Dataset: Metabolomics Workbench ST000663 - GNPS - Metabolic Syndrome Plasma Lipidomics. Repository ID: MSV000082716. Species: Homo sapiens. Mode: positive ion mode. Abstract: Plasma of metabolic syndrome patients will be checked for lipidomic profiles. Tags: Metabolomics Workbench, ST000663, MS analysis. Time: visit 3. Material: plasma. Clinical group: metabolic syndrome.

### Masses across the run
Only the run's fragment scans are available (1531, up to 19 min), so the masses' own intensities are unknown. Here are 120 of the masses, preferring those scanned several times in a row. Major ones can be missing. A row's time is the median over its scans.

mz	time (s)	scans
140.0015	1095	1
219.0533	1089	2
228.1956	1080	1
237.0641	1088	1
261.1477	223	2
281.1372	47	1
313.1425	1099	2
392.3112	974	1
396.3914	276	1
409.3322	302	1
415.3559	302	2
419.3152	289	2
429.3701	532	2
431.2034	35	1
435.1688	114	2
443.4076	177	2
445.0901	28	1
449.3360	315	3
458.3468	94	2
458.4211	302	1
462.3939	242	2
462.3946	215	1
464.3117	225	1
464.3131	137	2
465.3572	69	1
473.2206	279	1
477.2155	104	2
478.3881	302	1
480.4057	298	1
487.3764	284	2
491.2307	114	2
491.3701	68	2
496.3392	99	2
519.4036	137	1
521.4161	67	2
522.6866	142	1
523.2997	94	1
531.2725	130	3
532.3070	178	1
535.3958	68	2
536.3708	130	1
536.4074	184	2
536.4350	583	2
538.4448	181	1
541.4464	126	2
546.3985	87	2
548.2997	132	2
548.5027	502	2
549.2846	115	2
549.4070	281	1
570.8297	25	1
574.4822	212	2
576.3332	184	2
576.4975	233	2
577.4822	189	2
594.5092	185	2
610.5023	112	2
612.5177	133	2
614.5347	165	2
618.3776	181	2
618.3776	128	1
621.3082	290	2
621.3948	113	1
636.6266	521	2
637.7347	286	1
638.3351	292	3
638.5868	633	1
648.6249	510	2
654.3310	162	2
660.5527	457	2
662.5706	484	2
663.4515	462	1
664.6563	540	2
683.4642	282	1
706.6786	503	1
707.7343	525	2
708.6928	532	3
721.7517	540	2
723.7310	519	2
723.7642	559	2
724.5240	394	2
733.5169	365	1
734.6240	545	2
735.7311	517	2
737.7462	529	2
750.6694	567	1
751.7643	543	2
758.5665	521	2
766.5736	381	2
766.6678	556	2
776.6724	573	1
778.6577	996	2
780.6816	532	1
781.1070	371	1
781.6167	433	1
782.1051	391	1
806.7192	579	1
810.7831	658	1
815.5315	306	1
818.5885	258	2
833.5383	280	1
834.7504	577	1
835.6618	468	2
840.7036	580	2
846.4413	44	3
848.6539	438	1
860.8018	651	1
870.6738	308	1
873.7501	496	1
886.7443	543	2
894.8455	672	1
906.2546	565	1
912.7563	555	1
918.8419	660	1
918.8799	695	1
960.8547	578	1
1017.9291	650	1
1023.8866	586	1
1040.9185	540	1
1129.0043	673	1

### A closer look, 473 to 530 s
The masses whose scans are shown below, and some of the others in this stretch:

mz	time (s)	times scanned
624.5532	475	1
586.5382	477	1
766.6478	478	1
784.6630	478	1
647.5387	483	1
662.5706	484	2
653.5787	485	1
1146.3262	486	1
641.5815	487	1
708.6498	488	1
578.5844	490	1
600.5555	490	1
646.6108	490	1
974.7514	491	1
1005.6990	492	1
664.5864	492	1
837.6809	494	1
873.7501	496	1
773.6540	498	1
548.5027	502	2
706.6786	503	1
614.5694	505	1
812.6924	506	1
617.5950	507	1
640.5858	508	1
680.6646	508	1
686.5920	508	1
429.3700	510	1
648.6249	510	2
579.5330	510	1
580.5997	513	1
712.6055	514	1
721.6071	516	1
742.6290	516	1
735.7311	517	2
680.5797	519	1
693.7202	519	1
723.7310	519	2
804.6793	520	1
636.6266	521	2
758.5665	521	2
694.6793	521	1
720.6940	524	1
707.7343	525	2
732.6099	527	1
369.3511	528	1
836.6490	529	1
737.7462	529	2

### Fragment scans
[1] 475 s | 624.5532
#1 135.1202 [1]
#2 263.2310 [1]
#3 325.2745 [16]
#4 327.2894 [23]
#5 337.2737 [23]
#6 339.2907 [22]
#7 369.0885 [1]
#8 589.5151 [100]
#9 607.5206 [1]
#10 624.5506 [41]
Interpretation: [M+NH4]+ of DG 35:2, C38H70O5 (rule-based lipid annotation).
Annotated peaks:
  325.2745: C20H37O3+
  327.2894: C20H39O3+
  337.2737: C21H37O3+
  339.2907: C21H39O3+
  624.5506: precursor

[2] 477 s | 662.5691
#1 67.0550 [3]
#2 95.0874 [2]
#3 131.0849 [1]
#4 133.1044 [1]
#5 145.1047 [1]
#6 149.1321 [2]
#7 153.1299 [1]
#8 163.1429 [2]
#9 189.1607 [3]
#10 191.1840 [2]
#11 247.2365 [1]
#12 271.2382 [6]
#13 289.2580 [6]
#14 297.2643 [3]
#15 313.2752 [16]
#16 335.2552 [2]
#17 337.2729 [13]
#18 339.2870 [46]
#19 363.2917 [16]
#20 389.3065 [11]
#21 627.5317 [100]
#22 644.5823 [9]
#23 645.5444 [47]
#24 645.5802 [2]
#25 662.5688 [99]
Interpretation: diacylglycerol; DG 38:4; C41H72O5; [M+NH4]+. Sum composition; the individual chains are not resolved.
Annotated peaks:
  313.2752: C19H37O3+
  337.2729: C21H37O3+
  363.2917: C23H39O3+
  389.3065: C25H41O3+
  627.5317: C41H71O4+
  645.5444: C41H73O5+
  662.5688: precursor

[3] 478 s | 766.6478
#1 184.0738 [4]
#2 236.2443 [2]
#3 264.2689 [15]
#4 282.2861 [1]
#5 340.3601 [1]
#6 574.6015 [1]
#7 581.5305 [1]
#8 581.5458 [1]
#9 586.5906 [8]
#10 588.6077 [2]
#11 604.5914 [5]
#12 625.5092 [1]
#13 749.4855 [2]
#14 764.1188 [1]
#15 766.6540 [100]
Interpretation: Likely formula C46H89NO8 ([M+H-H2O]+, ion C46H88NO7+).
Annotated peaks:
  264.2689: C18H34N+
  340.3601: C22H46NO+
  586.5906: C40H76NO+
  588.6077: C40H78NO+
  604.5914: C44H76+•
  625.5092: C37H69O7+
  766.6540: precursor

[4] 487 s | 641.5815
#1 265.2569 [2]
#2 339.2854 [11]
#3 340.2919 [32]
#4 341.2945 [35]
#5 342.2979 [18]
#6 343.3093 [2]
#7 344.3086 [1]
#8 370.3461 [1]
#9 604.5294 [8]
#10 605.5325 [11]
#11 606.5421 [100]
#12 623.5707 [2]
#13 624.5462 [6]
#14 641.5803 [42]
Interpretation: Ion formula C38H77N2O5+; adduct and structure open. Another ion of the same compound would help confirm this.
Annotated peaks:
  341.2945: C23H37N2+
  606.5421: C38H72NO4+
  641.5803: precursor

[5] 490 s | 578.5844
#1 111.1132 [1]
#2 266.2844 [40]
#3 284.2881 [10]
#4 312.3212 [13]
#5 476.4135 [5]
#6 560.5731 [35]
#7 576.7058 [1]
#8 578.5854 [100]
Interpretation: Ion formula C38H76NO2+; adduct and structure open. Likely class: Sphingolipids.
Chance of each structure for C38H75NO2 [M+H]+:
  0.10 N-[(E,2S,3R)-3-hydroxyoctadec-4-en-2-yl]icosanamide, CCCCCCCCCCCCCC=CC(O)C(C)NC(=O)CCCCCCCCCCCCCCCCCCC
  0.90 something else
Annotated peaks:
  266.2844: C18H36N+
  560.5731: C38H74NO+
  578.5854: precursor

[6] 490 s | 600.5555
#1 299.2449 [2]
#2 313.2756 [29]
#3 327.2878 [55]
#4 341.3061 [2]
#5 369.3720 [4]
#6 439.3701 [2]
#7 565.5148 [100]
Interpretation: DG 16:0_17:0, C36H70O5, [M+NH4]+; diacylglycerol by its class-specific fragments.
Annotated peaks:
  313.2756: C19H37O3+
  327.2878: C20H39O3+
  369.3720: C24H49O2+

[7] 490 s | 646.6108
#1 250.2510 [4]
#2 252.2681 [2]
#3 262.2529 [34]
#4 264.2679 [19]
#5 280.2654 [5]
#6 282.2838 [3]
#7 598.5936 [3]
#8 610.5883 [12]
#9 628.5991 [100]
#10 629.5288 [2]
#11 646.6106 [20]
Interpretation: Ion formula C42H80NO3+; adduct and structure open. Likely class: Sphingolipids.
Annotated peaks:
  262.2529: C18H32N+
  264.2679: C18H34N+
  280.2654: C18H34NO+
  610.5883: C42H76NO+
  628.5991: C42H78NO2+
  646.6106: precursor

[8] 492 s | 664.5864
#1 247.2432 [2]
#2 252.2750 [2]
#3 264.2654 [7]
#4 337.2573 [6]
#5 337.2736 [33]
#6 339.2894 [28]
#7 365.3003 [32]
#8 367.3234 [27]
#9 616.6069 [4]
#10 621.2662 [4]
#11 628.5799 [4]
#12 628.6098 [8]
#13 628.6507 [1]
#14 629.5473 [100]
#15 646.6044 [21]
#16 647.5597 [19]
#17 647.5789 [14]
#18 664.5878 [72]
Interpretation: diacylglycerol; DG 38:3; C41H74O5; [M+NH4]+.
Annotated peaks:
  337.2736: C21H37O3+
  339.2894: C21H39O3+
  367.3234: C23H43O3+
  629.5473: C41H73O4+
  647.5597: C41H75O5+
  664.5878: precursor

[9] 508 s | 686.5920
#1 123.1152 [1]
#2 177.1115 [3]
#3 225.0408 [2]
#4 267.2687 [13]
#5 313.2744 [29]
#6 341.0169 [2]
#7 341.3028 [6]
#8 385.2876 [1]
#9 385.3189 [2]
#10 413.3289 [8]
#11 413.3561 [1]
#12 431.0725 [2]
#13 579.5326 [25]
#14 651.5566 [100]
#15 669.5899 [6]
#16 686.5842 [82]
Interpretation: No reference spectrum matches. Candidate ion formulas, none certain: C40H80NO7+ 0.81. If right, neutral C40H79NO7, [M+H]+. Under C40H80NO7+: peaks explained: 651.5566 C40H75O6+, 579.5326 C37H71O4+, 413.3289 C24H45O5+, 341.3028 C21H41O3+, 313.2744 C19H37O3+, 267.2687 C18H35O+. Losses from the precursor: H2O + NH3 to 651.5566.

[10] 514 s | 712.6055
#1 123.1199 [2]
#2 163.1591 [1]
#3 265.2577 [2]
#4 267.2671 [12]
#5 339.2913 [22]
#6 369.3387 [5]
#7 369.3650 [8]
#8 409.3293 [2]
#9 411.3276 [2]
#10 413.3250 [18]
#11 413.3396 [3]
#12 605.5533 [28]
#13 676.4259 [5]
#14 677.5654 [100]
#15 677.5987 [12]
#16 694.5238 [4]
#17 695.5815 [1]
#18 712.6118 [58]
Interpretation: Ion formula C42H82NO7+; adduct and structure open.

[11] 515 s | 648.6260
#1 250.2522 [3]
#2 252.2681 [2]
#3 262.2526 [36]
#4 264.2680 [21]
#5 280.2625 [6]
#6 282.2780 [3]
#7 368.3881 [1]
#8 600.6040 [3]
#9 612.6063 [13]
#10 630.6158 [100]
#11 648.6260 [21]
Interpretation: Ion formula C42H82NO3+; adduct and structure open.
Annotated peaks:
  262.2526: C18H32N+
  264.2680: C18H34N+
  280.2625: C18H34NO+
  612.6063: C42H78NO+
  630.6158: C42H80NO2+
  648.6260: precursor

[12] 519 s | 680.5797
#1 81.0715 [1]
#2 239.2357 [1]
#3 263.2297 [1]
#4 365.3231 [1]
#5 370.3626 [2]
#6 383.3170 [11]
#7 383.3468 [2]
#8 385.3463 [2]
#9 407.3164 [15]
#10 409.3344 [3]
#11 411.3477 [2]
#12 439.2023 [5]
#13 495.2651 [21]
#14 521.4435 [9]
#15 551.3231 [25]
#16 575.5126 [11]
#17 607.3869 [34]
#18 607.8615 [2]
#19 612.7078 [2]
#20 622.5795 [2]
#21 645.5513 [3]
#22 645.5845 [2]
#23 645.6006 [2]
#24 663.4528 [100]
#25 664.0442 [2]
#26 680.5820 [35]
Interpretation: Ion formula probably C41H78NO6+. A better scan would help confirm this. Some main peaks are unassigned, so the spectrum may be mixed.

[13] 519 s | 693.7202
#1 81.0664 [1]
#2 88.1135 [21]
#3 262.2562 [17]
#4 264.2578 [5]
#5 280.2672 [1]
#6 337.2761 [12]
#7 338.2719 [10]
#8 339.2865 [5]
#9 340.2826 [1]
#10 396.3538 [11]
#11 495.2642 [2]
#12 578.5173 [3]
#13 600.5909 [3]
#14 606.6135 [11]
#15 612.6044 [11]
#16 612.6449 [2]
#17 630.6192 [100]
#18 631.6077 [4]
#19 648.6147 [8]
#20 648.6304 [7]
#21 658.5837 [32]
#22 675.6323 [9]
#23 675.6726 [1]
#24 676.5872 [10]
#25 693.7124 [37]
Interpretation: Reads as inorganic or metal-containing ion. A better scan would help confirm this.

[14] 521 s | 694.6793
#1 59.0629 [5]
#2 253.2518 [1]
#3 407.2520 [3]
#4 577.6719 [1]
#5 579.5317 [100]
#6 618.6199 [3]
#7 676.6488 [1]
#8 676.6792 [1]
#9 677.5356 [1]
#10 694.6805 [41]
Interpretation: Reads as inorganic or metal-containing ion.

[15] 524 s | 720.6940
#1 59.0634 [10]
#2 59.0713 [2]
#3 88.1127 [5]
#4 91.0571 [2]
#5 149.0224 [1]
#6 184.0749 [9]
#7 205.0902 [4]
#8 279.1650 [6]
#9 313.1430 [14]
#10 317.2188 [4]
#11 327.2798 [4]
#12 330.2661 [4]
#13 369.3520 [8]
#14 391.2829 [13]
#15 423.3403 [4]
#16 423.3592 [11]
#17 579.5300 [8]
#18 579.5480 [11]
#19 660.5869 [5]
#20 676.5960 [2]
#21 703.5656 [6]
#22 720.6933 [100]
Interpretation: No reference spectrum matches. Candidate ion formulas, none certain: C45H90N3O3+ 0.31. Fragments with one fitting formula: 88.1127 C5H14N+.

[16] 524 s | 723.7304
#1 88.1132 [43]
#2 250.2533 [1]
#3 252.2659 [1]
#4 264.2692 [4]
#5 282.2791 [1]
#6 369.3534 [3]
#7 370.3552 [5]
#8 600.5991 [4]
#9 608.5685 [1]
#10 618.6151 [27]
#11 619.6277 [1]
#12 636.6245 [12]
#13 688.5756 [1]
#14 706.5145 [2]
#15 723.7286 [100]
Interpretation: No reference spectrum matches. Candidate ion formulas, none certain: C46H95N2O3+ 0.19. Fragments with one fitting formula: 88.1132 C5H14N+.

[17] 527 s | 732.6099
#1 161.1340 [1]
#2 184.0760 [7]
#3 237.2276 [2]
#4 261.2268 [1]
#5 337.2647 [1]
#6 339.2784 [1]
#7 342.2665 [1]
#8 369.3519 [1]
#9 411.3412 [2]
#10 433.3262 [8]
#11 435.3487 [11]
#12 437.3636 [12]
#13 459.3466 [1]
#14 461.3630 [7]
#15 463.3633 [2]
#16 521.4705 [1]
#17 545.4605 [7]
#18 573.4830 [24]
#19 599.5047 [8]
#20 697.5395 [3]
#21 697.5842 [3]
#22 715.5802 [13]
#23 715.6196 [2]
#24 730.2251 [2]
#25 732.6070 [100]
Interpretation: Formula only (level 4): ion C45H82NO6+; adduct uncertain.
Annotated peaks:
  184.0760: C12H10NO+
  342.2665: C19H36NO4+
  369.3519: C27H45+
  435.3487: C27H47O4+
  437.3636: C27H49O4+
  459.3466: C29H47O4+
  461.3630: C29H49O4+
  545.4605: C35H61O4+
  599.5047: C39H67O4+
  732.6070: precursor

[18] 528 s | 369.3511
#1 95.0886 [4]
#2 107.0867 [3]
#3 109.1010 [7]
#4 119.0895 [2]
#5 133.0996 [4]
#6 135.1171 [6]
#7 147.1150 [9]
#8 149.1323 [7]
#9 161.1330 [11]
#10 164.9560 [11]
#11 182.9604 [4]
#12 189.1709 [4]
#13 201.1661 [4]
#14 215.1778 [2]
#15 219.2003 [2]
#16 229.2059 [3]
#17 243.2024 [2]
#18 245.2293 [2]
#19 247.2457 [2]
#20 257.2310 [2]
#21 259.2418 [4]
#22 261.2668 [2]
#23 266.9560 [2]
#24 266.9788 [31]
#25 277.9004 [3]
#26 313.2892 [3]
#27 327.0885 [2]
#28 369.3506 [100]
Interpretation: Ion formula C27H45+; adduct and structure open. A better scan would help confirm this.

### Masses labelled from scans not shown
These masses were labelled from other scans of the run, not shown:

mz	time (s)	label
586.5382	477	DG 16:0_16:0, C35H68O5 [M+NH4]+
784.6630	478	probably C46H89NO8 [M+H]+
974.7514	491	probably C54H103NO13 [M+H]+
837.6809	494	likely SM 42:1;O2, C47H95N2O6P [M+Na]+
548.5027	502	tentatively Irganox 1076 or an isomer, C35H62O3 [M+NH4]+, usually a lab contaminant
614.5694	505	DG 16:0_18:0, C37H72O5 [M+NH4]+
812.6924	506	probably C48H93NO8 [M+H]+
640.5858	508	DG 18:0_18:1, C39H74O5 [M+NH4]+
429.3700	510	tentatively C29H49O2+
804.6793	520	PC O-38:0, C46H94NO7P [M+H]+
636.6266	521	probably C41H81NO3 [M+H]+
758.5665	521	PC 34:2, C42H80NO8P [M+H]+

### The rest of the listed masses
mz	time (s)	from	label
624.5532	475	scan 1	DG 35:2, C38H70O5 [M+NH4]+
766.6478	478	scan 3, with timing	probably [M+H-H2O]+ of the molecule that gives 784.6630 (C46H89NO8)
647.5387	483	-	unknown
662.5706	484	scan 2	DG 38:4, C41H72O5 [M+NH4]+
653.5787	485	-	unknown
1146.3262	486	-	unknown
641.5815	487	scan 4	probably C38H77N2O5+
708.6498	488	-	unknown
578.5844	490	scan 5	C38H76NO2+
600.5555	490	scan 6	DG 16:0_17:0, C36H70O5 [M+NH4]+
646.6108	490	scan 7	C42H80NO3+
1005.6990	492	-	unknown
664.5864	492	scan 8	DG 38:3, C41H74O5 [M+NH4]+
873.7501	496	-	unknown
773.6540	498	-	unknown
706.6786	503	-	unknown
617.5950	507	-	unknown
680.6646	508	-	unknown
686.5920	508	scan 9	unknown
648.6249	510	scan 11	C42H82NO3+
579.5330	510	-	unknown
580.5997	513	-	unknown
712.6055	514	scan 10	probably C42H82NO7+
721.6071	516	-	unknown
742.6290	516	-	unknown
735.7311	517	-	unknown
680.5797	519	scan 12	tentatively C41H78NO6+ (the spectrum may be mixed)
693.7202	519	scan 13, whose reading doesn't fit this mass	unknown
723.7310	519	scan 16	unknown
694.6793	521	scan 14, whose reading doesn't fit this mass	unknown
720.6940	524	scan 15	unknown
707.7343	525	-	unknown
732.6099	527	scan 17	C45H82NO6+
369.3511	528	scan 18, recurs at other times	probably C27H45+ (perhaps background, or a peak's tail)
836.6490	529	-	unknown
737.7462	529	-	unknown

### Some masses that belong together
- At 478 s, 2 masses probably come from one molecule, C46H89NO8: 784.6630 [M+H]+ and 766.6478 [M+H-H2O]+.